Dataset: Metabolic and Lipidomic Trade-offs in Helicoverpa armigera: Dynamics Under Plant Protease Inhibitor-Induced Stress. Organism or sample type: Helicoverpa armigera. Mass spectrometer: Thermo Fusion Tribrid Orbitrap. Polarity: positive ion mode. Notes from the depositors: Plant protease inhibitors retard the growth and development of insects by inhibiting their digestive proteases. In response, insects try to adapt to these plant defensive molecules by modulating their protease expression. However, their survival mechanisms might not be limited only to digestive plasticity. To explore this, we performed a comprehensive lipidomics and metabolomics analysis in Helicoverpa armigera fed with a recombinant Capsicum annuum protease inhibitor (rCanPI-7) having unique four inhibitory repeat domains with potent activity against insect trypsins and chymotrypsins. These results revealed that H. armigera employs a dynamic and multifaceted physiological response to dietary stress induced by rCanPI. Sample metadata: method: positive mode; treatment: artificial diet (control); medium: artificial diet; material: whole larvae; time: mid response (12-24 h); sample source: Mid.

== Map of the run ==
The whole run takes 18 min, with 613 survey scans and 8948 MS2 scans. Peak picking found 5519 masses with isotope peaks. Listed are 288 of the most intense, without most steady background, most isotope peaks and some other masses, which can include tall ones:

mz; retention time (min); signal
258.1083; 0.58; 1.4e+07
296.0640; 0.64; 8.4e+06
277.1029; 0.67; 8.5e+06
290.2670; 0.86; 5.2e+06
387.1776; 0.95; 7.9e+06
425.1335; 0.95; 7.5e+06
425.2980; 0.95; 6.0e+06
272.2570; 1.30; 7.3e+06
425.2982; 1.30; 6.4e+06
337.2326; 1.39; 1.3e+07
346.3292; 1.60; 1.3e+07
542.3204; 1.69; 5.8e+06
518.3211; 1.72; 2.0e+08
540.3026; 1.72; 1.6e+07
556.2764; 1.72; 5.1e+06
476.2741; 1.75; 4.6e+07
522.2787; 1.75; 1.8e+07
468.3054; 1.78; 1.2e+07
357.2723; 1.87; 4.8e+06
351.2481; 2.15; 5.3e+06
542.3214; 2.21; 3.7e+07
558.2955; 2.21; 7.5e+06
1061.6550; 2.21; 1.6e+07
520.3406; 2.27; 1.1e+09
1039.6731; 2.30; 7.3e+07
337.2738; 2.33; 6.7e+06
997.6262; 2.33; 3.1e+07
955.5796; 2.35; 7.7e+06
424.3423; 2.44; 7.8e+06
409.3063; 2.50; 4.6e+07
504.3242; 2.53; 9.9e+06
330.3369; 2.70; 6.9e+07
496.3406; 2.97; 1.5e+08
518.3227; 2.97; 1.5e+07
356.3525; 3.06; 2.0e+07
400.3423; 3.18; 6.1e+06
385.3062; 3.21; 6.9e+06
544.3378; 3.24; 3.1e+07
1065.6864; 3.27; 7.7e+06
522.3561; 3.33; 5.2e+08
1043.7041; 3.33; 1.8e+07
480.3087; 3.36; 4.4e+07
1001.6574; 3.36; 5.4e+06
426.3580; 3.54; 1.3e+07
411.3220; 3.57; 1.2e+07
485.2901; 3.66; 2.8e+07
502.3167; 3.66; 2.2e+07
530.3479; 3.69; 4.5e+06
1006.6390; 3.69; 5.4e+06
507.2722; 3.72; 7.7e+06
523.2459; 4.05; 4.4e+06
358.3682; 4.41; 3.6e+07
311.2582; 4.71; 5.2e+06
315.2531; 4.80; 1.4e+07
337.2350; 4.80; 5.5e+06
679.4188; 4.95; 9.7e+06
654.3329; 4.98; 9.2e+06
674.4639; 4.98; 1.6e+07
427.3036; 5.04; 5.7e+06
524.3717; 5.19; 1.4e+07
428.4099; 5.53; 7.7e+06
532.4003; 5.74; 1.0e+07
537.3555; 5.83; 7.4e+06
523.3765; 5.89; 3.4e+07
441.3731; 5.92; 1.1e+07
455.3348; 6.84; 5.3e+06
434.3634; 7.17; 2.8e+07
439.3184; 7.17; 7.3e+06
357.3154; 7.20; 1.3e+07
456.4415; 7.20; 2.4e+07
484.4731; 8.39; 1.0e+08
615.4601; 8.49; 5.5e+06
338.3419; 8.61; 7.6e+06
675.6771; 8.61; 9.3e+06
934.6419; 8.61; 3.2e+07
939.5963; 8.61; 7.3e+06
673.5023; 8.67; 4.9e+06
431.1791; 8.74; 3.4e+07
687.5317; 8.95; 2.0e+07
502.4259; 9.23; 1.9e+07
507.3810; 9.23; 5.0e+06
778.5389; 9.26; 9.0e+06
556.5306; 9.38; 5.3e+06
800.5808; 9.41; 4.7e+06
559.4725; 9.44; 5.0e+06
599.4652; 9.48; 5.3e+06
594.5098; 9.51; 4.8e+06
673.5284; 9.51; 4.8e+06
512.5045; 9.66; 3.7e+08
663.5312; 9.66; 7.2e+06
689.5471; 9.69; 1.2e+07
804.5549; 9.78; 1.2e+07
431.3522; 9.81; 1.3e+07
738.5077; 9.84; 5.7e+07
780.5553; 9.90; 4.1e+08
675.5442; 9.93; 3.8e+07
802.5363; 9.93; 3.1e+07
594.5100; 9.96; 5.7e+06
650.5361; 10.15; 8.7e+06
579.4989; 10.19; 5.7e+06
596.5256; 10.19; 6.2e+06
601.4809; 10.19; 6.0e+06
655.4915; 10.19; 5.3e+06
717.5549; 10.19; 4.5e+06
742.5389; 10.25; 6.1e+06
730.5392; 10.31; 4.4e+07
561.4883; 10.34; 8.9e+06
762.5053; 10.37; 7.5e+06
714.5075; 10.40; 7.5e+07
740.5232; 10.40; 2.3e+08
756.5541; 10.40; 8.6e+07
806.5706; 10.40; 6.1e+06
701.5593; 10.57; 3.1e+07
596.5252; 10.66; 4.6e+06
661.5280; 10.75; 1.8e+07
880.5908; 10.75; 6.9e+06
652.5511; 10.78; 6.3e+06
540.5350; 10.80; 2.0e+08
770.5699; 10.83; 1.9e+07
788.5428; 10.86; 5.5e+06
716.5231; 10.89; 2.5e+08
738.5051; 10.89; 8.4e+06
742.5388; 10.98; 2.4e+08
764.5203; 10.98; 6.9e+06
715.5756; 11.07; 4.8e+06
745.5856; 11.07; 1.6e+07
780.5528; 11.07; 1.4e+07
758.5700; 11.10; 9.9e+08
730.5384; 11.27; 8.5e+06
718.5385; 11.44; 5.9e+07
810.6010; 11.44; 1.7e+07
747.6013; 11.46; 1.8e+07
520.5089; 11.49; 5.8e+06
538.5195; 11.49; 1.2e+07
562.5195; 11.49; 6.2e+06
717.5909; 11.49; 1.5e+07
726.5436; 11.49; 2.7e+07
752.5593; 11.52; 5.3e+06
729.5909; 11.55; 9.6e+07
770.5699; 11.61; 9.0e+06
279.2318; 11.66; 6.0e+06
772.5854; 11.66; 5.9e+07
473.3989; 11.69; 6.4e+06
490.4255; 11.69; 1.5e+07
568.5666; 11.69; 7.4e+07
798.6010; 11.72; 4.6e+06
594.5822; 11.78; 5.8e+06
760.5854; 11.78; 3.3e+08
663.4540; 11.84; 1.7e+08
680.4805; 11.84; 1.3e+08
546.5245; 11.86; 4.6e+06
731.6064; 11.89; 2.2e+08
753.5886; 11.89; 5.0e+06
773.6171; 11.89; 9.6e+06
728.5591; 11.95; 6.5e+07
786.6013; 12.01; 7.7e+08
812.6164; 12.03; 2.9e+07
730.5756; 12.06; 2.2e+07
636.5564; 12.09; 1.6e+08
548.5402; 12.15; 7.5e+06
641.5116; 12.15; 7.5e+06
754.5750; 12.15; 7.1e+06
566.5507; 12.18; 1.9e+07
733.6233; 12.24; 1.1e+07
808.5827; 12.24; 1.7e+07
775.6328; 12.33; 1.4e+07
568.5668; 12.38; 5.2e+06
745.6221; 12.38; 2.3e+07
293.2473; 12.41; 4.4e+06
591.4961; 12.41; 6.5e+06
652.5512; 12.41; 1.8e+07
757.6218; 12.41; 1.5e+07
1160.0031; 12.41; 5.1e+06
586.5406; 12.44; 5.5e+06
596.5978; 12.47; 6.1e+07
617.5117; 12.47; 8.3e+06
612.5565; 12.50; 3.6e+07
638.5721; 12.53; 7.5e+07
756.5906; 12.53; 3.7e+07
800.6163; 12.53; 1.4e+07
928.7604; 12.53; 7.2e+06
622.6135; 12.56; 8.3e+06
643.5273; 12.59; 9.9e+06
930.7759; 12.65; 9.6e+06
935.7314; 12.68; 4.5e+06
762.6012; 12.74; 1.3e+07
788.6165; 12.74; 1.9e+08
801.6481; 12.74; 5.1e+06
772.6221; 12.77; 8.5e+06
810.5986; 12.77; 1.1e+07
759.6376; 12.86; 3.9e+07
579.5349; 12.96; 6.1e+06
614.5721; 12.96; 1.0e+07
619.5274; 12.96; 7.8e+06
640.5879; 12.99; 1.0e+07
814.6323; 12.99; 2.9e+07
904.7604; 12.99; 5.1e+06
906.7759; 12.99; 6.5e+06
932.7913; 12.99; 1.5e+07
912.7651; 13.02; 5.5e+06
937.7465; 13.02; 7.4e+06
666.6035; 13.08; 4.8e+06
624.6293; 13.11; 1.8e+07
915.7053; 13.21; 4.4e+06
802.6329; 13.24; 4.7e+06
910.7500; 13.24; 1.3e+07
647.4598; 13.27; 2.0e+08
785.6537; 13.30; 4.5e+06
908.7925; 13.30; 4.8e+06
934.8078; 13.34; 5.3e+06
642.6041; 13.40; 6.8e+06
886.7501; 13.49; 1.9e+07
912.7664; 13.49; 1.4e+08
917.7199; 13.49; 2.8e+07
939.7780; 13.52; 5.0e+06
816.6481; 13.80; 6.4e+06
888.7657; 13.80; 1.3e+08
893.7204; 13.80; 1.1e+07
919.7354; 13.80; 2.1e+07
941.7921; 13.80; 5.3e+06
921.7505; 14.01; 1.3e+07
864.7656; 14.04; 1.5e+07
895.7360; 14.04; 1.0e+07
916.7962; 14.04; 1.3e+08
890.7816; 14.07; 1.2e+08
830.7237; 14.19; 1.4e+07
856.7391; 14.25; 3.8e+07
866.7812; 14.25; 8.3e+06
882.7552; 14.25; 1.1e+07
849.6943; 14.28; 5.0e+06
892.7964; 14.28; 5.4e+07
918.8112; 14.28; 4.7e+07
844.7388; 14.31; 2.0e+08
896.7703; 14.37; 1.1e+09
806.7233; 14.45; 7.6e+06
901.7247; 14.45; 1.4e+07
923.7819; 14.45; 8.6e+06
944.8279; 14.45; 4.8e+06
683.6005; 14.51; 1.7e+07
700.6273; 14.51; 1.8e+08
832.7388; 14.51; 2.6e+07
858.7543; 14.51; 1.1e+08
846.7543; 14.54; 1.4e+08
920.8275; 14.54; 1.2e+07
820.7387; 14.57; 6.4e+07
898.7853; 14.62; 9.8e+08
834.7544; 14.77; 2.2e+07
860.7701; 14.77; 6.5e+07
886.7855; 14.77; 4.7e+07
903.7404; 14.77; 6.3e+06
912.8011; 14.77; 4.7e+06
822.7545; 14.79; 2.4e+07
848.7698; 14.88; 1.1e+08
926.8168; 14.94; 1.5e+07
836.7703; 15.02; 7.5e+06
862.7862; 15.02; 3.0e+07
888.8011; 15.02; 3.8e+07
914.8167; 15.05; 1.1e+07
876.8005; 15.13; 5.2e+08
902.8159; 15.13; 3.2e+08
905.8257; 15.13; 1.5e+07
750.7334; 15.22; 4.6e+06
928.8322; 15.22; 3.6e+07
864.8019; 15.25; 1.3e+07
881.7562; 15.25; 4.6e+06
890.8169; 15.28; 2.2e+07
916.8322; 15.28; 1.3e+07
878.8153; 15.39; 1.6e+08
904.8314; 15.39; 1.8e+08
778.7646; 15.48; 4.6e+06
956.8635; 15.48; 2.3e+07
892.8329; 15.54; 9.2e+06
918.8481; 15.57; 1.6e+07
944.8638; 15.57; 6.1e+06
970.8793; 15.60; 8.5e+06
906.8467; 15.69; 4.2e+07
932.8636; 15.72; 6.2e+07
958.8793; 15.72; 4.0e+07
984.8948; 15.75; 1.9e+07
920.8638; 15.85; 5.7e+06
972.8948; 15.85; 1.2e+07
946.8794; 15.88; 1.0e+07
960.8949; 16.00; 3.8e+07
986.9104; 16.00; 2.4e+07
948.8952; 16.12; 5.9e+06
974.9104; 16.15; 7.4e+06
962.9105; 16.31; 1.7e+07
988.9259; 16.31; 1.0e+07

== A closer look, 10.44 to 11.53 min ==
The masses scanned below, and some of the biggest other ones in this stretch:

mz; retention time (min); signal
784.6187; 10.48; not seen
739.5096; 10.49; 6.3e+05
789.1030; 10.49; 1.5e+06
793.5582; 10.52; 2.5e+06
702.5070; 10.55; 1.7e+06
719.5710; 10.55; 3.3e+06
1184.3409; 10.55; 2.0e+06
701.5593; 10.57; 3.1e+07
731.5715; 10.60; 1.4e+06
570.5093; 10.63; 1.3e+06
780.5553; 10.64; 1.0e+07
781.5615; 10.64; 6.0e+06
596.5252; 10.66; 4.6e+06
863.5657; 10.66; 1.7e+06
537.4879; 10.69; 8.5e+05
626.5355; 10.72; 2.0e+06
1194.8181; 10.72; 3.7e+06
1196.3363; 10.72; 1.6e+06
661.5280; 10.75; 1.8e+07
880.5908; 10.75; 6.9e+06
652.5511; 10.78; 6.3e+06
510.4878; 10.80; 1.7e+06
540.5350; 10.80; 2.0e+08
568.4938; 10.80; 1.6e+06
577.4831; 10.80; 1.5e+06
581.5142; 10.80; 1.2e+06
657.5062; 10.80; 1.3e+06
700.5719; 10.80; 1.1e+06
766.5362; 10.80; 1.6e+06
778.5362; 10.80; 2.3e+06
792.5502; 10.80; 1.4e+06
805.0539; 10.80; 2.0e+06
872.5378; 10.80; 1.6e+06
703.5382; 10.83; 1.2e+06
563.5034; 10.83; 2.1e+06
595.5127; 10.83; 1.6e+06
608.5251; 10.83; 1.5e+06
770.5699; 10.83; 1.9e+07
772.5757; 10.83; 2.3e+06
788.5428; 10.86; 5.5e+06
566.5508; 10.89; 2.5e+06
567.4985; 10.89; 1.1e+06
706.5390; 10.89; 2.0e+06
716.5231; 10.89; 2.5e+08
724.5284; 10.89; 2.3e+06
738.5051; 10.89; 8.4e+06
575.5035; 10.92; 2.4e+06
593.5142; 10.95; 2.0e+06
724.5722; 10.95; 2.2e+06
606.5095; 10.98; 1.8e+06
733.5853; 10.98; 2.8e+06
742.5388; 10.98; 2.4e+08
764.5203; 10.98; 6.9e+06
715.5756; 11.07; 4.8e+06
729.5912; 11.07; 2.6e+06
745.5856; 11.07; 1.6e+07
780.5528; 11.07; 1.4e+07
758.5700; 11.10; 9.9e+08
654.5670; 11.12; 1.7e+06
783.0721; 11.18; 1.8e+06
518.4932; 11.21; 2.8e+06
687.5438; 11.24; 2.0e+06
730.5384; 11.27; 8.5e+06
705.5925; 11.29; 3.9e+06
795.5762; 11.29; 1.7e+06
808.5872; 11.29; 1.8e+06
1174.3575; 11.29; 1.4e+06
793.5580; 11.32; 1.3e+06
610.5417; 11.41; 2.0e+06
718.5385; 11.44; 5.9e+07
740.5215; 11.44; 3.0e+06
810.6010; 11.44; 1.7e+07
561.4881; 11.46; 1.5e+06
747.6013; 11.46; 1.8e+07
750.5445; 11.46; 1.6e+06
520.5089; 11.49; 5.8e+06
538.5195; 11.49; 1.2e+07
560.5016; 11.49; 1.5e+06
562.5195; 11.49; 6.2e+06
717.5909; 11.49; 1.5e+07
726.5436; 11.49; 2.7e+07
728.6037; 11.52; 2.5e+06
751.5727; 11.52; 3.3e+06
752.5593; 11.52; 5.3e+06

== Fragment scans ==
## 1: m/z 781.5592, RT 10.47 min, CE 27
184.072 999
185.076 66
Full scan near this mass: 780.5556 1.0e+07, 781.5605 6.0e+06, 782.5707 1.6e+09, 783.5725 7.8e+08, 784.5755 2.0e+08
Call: Probably PC 36:5, C44H78NO8P, as [M+H]+. What was isolated is the M+1 isotope of that ion.

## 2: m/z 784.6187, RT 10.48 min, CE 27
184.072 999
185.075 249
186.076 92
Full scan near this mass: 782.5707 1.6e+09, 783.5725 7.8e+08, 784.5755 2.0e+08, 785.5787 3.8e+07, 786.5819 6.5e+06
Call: Formula only (level 4): ion C45H87NO7P+; adduct uncertain.
Assigned peaks: 184.072 C5H15NO4P+

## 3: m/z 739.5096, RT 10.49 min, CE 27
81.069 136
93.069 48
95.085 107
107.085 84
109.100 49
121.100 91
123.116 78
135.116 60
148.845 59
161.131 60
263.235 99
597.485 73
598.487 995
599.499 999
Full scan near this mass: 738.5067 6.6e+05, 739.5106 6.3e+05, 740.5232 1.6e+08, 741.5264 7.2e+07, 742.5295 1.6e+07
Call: Ion formula probably C41H73NO8P+. What was isolated is the M+1 isotope of that ion.

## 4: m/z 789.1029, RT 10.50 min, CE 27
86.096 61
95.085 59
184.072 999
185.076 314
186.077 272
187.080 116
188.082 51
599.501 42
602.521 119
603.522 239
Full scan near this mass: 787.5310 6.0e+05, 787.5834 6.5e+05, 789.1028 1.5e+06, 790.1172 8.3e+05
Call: By mass alone: 95.085 C7H11+, 86.096 C5H12N+. No confident formula. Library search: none.

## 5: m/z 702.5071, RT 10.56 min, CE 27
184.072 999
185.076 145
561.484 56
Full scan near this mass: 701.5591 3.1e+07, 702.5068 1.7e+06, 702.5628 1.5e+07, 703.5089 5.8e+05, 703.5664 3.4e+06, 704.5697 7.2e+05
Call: Ion formula C38H73NO8P+; adduct and structure open. Likely class: Glycerophospholipids.
Assigned peaks: 561.484 C36H65O4+ loss of C2H8NO4P; 184.072 C5H15NO4P+

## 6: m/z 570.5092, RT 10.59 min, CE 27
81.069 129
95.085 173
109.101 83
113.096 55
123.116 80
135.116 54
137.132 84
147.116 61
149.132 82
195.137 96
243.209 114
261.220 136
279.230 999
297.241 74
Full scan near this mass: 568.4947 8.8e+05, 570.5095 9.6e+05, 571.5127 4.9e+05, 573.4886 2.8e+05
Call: Likely formula C34H64O5 ([M+NH4]+, ion C34H68NO5+). Likely class: Fatty Acyls.
Assigned peaks: 297.241 C18H33O3+; 279.230 C18H31O2+; 261.220 C18H29O+; 243.209 C18H27+; 195.137 C12H19O2+; 149.132 C11H17+; 147.116 C11H15+; 137.132 C10H17+; 135.116 C10H15+; 123.116 C9H15+; 113.096 C7H13O+; 109.101 C8H13+; 95.085 C7H11+; 81.069 C6H9+

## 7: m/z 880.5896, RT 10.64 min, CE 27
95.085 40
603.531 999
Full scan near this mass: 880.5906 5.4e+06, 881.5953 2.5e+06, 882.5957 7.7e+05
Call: Fragments are those of a phosphatidylinositol. Mass fits PI 36:2, C45H83O13P, as [M+NH4]+. Sum composition; the individual chains are not resolved.
Assigned peaks: 603.531 C39H71O4+; 95.085 C7H11+

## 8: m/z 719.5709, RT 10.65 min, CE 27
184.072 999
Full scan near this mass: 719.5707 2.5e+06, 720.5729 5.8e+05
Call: Likely formula C39H79N2O7P ([M+H]+, ion C39H80N2O7P+).
Assigned peaks: 184.072 C5H15NO4P+

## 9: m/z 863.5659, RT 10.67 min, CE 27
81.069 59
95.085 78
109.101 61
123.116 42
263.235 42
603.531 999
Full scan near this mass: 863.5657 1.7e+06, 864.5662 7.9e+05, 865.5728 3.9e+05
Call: Comes out with scan 7, and the two masses fit one molecule, C45H83O13P, as [M+NH4]+ there and [M+H]+ here. So this ion is probably C45H84O13P+.
Assigned peaks: 603.531 C39H71O4+; 263.235 C18H31O+; 123.116 C9H15+; 109.101 C8H13+; 95.085 C7H11+; 81.069 C6H9+

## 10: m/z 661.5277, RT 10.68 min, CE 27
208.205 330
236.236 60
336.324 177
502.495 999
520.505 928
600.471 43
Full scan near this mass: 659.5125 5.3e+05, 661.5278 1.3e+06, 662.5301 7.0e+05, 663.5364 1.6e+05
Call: C36H73N2O6P, [M+H]+: PE-Cer 14:1;O2/20:0 or an isomer (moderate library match). Compound class: ceramide phosphoethanolamine.
Assigned peaks: 600.471 C34H67NO5P+ loss of C2H7NO; 520.505 C34H66NO2+ loss of C2H8NO4P; 502.495 C34H64NO+

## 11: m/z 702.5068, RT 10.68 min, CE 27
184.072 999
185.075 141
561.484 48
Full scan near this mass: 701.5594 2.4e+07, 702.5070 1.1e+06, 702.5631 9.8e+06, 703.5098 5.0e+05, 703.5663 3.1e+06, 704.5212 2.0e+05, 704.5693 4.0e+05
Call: Likely formula C38H72NO8P ([M+H]+, ion C38H73NO8P+). Likely class: Glycerophospholipids.
Assigned peaks: 561.484 C36H65O4+ loss of C2H8NO4P; 184.072 C5H15NO4P+

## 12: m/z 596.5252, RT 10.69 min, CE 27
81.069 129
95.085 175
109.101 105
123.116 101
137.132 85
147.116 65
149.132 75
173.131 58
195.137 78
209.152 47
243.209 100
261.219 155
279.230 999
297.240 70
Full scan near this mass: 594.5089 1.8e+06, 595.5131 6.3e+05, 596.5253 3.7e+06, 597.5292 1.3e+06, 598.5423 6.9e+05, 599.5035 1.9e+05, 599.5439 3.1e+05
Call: Likely formula C36H66O5 ([M+NH4]+, ion C36H70NO5+). Likely class: Fatty Acyls.
Ranked candidates for C36H66O5 [M+NH4]+: CCCCCCC(O)CC=CCCCCCCCC(=O)OC(CC=CCCCCCCCC(=O)O)CCCCCC, p=0.08; CCCCCCC(O)CC=CCCCCCCCC(=O)OC(=O)CCCCCCCC=CCC(O)CCCCCC, p=0.03; other, p=0.89
Assigned peaks: 297.240 C18H33O3+; 279.230 C18H31O2+; 261.219 C18H29O+; 243.209 C18H27+; 209.152 C13H21O2+; 195.137 C12H19O2+; 173.131 C13H17+; 149.132 C11H17+; 147.116 C11H15+; 137.132 C10H17+; 123.116 C9H15+; 109.101 C8H13+; 95.085 C7H11+; 81.069 C6H9+

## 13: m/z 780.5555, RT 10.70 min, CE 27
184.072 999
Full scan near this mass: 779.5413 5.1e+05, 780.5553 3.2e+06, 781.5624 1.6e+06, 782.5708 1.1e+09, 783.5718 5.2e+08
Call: Likely formula C44H78NO8P ([M+H]+, ion C44H79NO8P+). Likely class: Glycerophospholipids.
Assigned peaks: 184.072 C5H15NO4P+

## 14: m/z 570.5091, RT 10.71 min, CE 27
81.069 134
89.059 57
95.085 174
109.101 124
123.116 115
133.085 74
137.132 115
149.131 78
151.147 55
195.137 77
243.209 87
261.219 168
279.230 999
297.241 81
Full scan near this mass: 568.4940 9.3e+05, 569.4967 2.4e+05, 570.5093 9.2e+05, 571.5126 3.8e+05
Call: Likely formula C34H64O5 ([M+NH4]+, ion C34H68NO5+). Likely class: Fatty Acyls.
Assigned peaks: 297.241 C18H33O3+; 279.230 C18H31O2+; 261.219 C18H29O+; 243.209 C18H27+; 195.137 C12H19O2+; 151.147 C11H19+; 149.131 C11H17+; 137.132 C10H17+; 123.116 C9H15+; 109.101 C8H13+; 95.085 C7H11+; 81.069 C6H9+

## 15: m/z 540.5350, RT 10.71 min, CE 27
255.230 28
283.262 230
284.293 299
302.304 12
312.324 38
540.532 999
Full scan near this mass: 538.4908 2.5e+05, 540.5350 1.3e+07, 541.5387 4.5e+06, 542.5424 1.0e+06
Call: Ion formula probably C34H70NO3+.
Assigned peaks: 540.532 C34H70NO3+ precursor; 312.324 C20H42NO+; 302.304 C18H40NO2+; 284.293 C18H38NO+; 283.262 C18H35O2+; 255.230 C16H31O2+

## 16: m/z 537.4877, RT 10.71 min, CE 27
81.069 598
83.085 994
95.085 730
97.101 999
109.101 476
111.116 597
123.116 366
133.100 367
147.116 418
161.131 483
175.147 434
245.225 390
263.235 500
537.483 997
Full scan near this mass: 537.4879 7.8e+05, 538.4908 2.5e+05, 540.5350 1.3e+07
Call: Ion formula probably C34H65O4+. Likely class: Fatty Acyls.
Assigned peaks: 537.483 C34H65O4+ precursor; 263.235 C18H31O+; 245.225 C18H29+; 175.147 C13H19+; 161.131 C12H17+; 147.116 C11H15+; 133.100 C10H13+; 123.116 C9H15+; 111.116 C8H15+; 109.101 C8H13+; 97.101 C7H13+; 95.085 C7H11+; 83.085 C6H11+; 81.069 C6H9+

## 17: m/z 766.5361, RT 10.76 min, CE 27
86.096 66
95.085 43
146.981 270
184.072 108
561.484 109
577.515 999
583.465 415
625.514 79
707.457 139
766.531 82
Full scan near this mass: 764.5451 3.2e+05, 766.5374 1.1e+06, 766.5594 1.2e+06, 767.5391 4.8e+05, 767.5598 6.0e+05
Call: Ion formula C41H78NNaO8P+; adduct and structure open. Likely class: Glycerophospholipids.
Assigned peaks: 766.531 C41H78NNaO8P+ precursor; 707.457 C38H69NaO8P+ loss of C3H9N; 146.981 C2H5NaO4P+; 95.085 C7H11+; 86.096 C5H12N+

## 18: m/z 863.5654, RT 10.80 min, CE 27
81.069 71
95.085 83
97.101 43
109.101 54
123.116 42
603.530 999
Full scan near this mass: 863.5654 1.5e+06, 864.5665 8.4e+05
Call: Elutes with scan 7, and the two masses fit one molecule, C45H83O13P, as [M+NH4]+ there and [M+H]+ here. That would make the ion C45H84O13P+.
Assigned peaks: 603.530 C39H71O4+; 123.116 C9H15+; 109.101 C8H13+; 97.101 C7H13+; 95.085 C7H11+; 81.069 C6H9+

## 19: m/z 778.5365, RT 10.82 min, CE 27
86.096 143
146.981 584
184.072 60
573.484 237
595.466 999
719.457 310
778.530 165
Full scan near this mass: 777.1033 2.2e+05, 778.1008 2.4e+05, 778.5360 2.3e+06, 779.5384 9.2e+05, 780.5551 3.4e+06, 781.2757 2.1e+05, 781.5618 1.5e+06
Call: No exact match. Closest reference: PC 34:1 ([M+Na]+ 782.5670), shifted by -4.0313 (-H4). That gives C42H78NO8P ([M+Na]+). Reads as four fewer hydrogens (two more double bonds or rings).
Assigned peaks: 778.530 C42H78NNaO8P+ precursor; 719.457 C39H69NaO8P+ loss of C3H9N; 146.981 C2H5NaO4P+; 86.096 C5H12N+

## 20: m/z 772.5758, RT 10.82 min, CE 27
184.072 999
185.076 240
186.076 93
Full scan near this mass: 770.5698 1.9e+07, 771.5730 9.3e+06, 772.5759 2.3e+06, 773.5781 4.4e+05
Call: Ion formula C43H81NO8P+; adduct and structure open. Likely class: Glycerophospholipids. What was isolated is the M+2 isotope of that ion.

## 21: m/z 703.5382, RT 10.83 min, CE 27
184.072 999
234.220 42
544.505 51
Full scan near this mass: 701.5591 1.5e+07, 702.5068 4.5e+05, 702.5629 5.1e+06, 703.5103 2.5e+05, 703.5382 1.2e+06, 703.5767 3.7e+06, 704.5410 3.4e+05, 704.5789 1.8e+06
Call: Tentatively the lipid SM 33:2;O3 (C38H75N2O7P, [M+H]+). The spectrum may be mixed.
Assigned peaks: 544.505 C36H66NO2+; 234.220 C16H28N+; 184.072 C5H15NO4P+

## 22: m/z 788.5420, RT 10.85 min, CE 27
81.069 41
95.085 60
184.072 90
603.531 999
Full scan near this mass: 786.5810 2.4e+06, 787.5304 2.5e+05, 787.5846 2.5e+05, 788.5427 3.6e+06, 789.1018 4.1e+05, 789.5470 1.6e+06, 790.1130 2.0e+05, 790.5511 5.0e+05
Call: Level 3: PS 36:2 | C42H78NO10P | [M+H]+. Only the total of carbons and double bonds is known.
Assigned peaks: 603.531 C39H71O4+ loss of C3H8NO6P; 95.085 C7H11+; 81.069 C6H9+

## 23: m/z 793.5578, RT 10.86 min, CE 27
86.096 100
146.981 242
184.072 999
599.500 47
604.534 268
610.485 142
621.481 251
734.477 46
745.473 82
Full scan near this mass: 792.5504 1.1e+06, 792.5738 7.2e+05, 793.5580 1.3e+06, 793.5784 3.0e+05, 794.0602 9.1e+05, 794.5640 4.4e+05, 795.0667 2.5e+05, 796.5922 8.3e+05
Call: Ion formula probably C43H80NNaO8P+. Likely class: Glycerophospholipids. What was isolated is the M+1 isotope of that ion.

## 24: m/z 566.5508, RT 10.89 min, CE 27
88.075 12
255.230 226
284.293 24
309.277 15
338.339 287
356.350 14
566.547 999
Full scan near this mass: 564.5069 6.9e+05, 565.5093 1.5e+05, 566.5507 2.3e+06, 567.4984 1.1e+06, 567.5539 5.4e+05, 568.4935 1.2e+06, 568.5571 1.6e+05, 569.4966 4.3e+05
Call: Ion formula probably C36H72NO3+.
Assigned peaks: 566.547 C36H72NO3+ precursor; 356.350 C22H46NO2+; 338.339 C22H44NO+; 309.277 C20H37O2+; 284.293 C18H38NO+; 255.230 C16H31O2+; 88.075 C4H10NO+

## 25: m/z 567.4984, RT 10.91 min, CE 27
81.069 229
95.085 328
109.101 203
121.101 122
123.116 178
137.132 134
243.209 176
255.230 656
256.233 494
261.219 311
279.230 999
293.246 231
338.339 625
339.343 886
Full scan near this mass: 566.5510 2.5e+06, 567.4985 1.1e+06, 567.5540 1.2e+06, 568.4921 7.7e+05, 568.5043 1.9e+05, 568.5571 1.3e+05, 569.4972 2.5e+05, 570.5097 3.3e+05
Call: Ion formula probably C35H67O5+. The spectrum may be mixed.
Assigned peaks: 293.246 C19H33O2+; 279.230 C18H31O2+; 261.219 C18H29O+; 255.230 C16H31O2+; 243.209 C18H27+; 137.132 C10H17+; 123.116 C9H15+; 121.101 C9H13+; 109.101 C8H13+; 95.085 C7H11+; 81.069 C6H9+

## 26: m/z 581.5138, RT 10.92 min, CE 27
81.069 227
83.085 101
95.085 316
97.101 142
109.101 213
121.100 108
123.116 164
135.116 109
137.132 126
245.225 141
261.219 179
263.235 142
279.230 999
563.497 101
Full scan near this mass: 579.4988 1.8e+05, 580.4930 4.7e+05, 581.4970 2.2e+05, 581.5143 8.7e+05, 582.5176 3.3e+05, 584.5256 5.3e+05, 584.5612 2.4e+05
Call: Ion formula probably C36H69O5+. Another ion of the same compound would help confirm this.
Assigned peaks: 279.230 C18H31O2+; 263.235 C18H31O+; 261.219 C18H29O+; 245.225 C18H29+; 137.132 C10H17+; 135.116 C10H15+; 123.116 C9H15+; 121.100 C9H13+; 109.101 C8H13+; 97.101 C7H13+; 95.085 C7H11+; 83.085 C6H11+; 81.069 C6H9+

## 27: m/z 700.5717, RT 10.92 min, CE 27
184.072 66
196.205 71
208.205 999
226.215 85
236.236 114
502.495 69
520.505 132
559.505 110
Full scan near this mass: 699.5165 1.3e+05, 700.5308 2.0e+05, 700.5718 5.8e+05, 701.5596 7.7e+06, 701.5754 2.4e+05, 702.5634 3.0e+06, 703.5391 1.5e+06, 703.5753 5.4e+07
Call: Probably HexCer 34:1;O2, C40H77NO8, as [M+H]+.
Assigned peaks: 559.505 C37H67O3+; 520.505 C34H66NO2+ loss of C6H12O6; 502.495 C34H64NO+ loss of C6H14O7; 236.236 C16H30N+; 226.215 C14H28NO+; 208.205 C14H26N+; 196.205 C13H26N+

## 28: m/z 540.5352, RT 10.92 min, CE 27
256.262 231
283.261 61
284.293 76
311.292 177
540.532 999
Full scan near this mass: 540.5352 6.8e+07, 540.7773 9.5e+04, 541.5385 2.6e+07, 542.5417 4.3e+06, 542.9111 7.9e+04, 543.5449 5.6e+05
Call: Ion formula C34H70NO3+; adduct and structure open.
Assigned peaks: 540.532 C34H70NO3+ precursor; 311.292 C20H39O2+; 284.293 C18H38NO+; 283.261 C18H35O2+; 256.262 C16H34NO+

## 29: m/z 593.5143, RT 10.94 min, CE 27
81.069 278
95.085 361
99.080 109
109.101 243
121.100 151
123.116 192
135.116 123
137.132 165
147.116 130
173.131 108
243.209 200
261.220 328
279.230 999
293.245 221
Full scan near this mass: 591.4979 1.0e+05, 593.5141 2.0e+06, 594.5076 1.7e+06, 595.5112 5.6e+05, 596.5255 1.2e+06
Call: Ion formula C37H69O5+; adduct and structure open. Likely class: Fatty Acyls.
Assigned peaks: 293.245 C19H33O2+; 279.230 C18H31O2+; 261.220 C18H29O+; 243.209 C18H27+; 173.131 C13H17+; 147.116 C11H15+; 137.132 C10H17+; 135.116 C10H15+; 123.116 C9H15+; 121.100 C9H13+; 109.101 C8H13+; 99.080 C6H11O+; 95.085 C7H11+; 81.069 C6H9+

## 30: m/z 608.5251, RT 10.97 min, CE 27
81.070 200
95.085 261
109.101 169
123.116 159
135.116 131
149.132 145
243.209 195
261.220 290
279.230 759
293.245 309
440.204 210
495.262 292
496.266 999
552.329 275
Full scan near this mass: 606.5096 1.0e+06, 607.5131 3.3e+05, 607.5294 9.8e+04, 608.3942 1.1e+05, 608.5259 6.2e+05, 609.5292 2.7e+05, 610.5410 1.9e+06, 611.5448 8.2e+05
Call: Ion formula C37H70NO5+; adduct and structure open. Another ion of the same compound would help confirm this.
Assigned peaks: 293.245 C19H33O2+; 279.230 C18H31O2+; 261.220 C18H29O+; 243.209 C18H27+; 149.132 C11H17+; 135.116 C10H15+; 123.116 C9H15+; 109.101 C8H13+; 95.085 C7H11+; 81.070 C6H9+

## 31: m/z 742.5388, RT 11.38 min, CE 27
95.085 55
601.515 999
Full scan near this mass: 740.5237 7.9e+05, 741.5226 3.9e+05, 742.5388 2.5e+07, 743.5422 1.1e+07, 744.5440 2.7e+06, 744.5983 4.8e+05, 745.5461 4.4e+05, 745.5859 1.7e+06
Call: phosphatidylethanolamine; PE 36:3; C41H76NO8P; [M+H]+.
Assigned peaks: 601.515 C39H69O4+ loss of C2H8NO4P; 95.085 C7H11+

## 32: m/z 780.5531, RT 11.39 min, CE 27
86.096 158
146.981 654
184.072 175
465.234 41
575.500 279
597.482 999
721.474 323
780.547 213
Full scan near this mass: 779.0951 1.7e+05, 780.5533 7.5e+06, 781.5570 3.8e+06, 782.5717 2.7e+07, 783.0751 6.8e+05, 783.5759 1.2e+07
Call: Likely formula C42H80NO8P ([M+Na]+, ion C42H80NNaO8P+). Likely class: Glycerophospholipids.
Assigned peaks: 780.547 C42H80NNaO8P+ precursor; 721.474 C39H71NaO8P+ loss of C3H9N; 465.234 C23H39NaO6P+; 146.981 C2H5NaO4P+; 86.096 C5H12N+

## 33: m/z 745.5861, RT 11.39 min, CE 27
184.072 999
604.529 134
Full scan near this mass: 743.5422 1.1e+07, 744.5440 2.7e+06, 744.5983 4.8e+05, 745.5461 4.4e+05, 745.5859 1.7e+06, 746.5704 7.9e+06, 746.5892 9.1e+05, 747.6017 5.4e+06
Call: Likely formula C41H81N2O7P ([M+H]+, ion C41H82N2O7P+).
Assigned peaks: 604.529 C38H70NO4+; 184.072 C5H15NO4P+

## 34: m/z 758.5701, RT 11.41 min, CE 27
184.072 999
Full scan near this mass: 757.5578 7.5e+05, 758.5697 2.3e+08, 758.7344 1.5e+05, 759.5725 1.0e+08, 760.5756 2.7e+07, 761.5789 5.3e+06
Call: Comes out with scan 32, and together they fit one molecule, C42H80NO8P, as [M+Na]+ there and [M+H]+ here. Lipid PC 34:2 (C42H80NO8P, [M+H]+); chains and positions are not fixed.
Assigned peaks: 184.072 C5H15NO4P+

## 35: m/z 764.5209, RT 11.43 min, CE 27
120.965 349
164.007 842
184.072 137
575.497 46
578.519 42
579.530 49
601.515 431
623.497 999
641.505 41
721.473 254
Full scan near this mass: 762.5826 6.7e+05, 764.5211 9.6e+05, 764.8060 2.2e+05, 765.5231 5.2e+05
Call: Appears at about the same time as scan 31, and together they fit one molecule, C41H76NO8P, as [M+H]+ there and [M+Na]+ here. The ion is then C41H76NNaO8P+.
Assigned peaks: 721.473 C39H71NaO8P+ loss of C2H5N; 623.497 C39H68NaO4+ loss of C2H8NO4P; 575.497 C35H68NaO4+ loss of C6H8NO4P; 164.007 C2H8NNaO4P+

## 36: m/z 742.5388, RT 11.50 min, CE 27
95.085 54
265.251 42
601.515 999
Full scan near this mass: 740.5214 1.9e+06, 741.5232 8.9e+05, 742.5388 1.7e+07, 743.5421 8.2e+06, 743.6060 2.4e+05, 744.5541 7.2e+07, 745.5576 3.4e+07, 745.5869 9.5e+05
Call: [M+H]+ of PE 36:3, C41H76NO8P (rule-based lipid annotation).
Assigned peaks: 601.515 C39H69O4+ loss of C2H8NO4P; 265.251 C18H33O+; 95.085 C7H11+

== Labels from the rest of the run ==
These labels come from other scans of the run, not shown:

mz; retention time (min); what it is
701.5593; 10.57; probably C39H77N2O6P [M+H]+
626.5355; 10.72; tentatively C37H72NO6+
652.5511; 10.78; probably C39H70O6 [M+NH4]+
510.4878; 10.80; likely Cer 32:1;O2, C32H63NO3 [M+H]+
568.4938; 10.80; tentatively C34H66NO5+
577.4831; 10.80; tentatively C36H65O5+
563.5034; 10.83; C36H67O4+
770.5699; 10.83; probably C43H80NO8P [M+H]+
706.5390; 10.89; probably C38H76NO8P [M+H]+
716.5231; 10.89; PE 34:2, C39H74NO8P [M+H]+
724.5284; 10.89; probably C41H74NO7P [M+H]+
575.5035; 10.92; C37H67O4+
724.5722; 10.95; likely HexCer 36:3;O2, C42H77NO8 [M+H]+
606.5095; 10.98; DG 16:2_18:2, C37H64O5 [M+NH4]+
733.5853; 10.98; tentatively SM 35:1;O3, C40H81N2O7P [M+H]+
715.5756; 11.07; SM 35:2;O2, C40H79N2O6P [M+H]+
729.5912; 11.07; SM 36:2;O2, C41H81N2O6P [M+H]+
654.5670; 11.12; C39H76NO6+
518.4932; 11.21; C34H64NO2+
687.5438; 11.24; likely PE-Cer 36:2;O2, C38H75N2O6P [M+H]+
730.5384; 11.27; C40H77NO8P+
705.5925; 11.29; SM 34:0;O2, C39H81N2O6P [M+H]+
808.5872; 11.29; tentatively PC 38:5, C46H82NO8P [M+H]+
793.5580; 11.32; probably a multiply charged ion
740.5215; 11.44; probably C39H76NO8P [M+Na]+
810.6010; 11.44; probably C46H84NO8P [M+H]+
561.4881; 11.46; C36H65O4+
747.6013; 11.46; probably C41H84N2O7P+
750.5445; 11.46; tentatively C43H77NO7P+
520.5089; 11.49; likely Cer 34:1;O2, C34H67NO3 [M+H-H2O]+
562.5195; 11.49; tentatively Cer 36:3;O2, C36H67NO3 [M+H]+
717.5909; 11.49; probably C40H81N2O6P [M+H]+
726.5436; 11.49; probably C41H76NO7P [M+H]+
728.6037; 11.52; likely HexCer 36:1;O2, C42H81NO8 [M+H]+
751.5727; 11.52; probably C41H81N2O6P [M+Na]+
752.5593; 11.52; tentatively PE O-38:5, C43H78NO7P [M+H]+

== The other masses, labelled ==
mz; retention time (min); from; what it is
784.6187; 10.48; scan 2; C45H87NO7P+ (not in the survey scan, so doubtful)
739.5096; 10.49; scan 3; perhaps an isotope peak of C41H73NO8P+
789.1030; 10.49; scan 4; unknown
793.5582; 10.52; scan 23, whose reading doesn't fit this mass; unknown
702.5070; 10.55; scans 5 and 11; probably C38H72NO8P [M+H]+
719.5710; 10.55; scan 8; probably C39H79N2O7P [M+H]+
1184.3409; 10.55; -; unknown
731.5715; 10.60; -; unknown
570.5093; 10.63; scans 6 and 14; probably C34H64O5 [M+NH4]+
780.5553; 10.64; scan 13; probably C44H78NO8P [M+H]+
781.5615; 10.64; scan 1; perhaps an isotope peak of C44H79NO8P+
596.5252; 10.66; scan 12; probably C36H66O5 [M+NH4]+
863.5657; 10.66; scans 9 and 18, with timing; probably [M+H]+ of the molecule that gives 880.5908 (PI 36:2)
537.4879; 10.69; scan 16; tentatively C34H65O4+
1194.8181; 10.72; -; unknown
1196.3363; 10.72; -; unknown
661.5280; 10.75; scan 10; tentatively PE-Cer 14:1;O2/20:0 or an isomer, C36H73N2O6P [M+H]+
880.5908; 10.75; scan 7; PI 36:2, C45H83O13P [M+NH4]+
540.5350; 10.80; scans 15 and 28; tentatively C34H70NO3+
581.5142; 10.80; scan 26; tentatively C36H69O5+
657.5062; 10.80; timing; probably [M+Na]+ of the molecule that gives 652.5511 (C39H70O6)
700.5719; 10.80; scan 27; likely HexCer 34:1;O2, C40H77NO8 [M+H]+
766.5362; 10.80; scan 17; C41H78NNaO8P+
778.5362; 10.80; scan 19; probably C42H78NO8P [M+Na]+
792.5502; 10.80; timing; probably [M+Na]+ of the molecule that gives 770.5699 (C43H80NO8P)
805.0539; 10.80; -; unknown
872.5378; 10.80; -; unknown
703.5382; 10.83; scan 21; tentatively SM 33:2;O3, C38H75N2O7P [M+H]+ (the spectrum may be mixed)
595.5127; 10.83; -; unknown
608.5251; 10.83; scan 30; probably C37H70NO5+
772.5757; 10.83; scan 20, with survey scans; probably an isotope peak of 770.5699
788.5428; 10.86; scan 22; PS 36:2, C42H78NO10P [M+H]+
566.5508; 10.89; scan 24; tentatively C36H72NO3+
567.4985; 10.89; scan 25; tentatively C35H67O5+ (the spectrum may be mixed)
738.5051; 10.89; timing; probably [M+Na]+ of the molecule that gives 716.5231 (PE 34:2)
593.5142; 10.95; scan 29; C37H69O5+
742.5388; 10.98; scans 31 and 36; PE 36:3, C41H76NO8P [M+H]+
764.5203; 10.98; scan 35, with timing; probably [M+Na]+ of the molecule that gives 742.5388 (PE 36:3)
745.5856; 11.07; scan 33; probably C41H81N2O7P [M+H]+
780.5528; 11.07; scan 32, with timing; probably [M+Na]+ of the molecule that gives 758.5700 (PC 34:2)
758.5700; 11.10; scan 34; PC 34:2, C42H80NO8P [M+H]+
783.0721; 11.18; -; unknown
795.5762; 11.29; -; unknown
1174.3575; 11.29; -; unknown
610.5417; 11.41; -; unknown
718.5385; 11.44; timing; probably [M+H]+ of the molecule that gives 740.5215 (C39H76NO8P)
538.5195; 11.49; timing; probably [M+H]+ of the molecule that gives 520.5089 (likely Cer 34:1;O2)
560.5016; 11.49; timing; probably [M+Na]+ of the molecule that gives 520.5089 (likely Cer 34:1;O2)

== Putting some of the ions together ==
- At 10.75 min, 2 masses probably come from one molecule, PI 36:2 (C45H83O13P): 880.5908 [M+NH4]+ and 863.5657 [M+H]+.
- At 10.78 min, 2 masses probably come from one molecule, C39H70O6: 652.5511 [M+NH4]+ and 657.5062 [M+Na]+.
- At 10.83 min, 2 masses probably come from one molecule, C43H80NO8P: 770.5699 [M+H]+ and 792.5502 [M+Na]+.
- At 10.89 min, 2 masses probably come from one molecule, PE 34:2 (C39H74NO8P): 716.5231 [M+H]+ and 738.5051 [M+Na]+.
- At 10.98 min, 2 masses probably come from one molecule, PE 36:3 (C41H76NO8P): 742.5388 [M+H]+ and 764.5203 [M+Na]+.
- At 11.10 min, 2 masses probably come from one molecule, PC 34:2 (C42H80NO8P): 758.5700 [M+H]+ and 780.5528 [M+Na]+.
- At 11.44 min, 2 masses probably come from one molecule, C39H76NO8P: 740.5215 [M+Na]+ and 718.5385 [M+H]+.
- At 11.49 min, 3 masses probably come from one molecule, likely Cer 34:1;O2 (C34H67NO3): 520.5089 [M+H-H2O]+, 538.5195 [M+H]+ and 560.5016 [M+Na]+.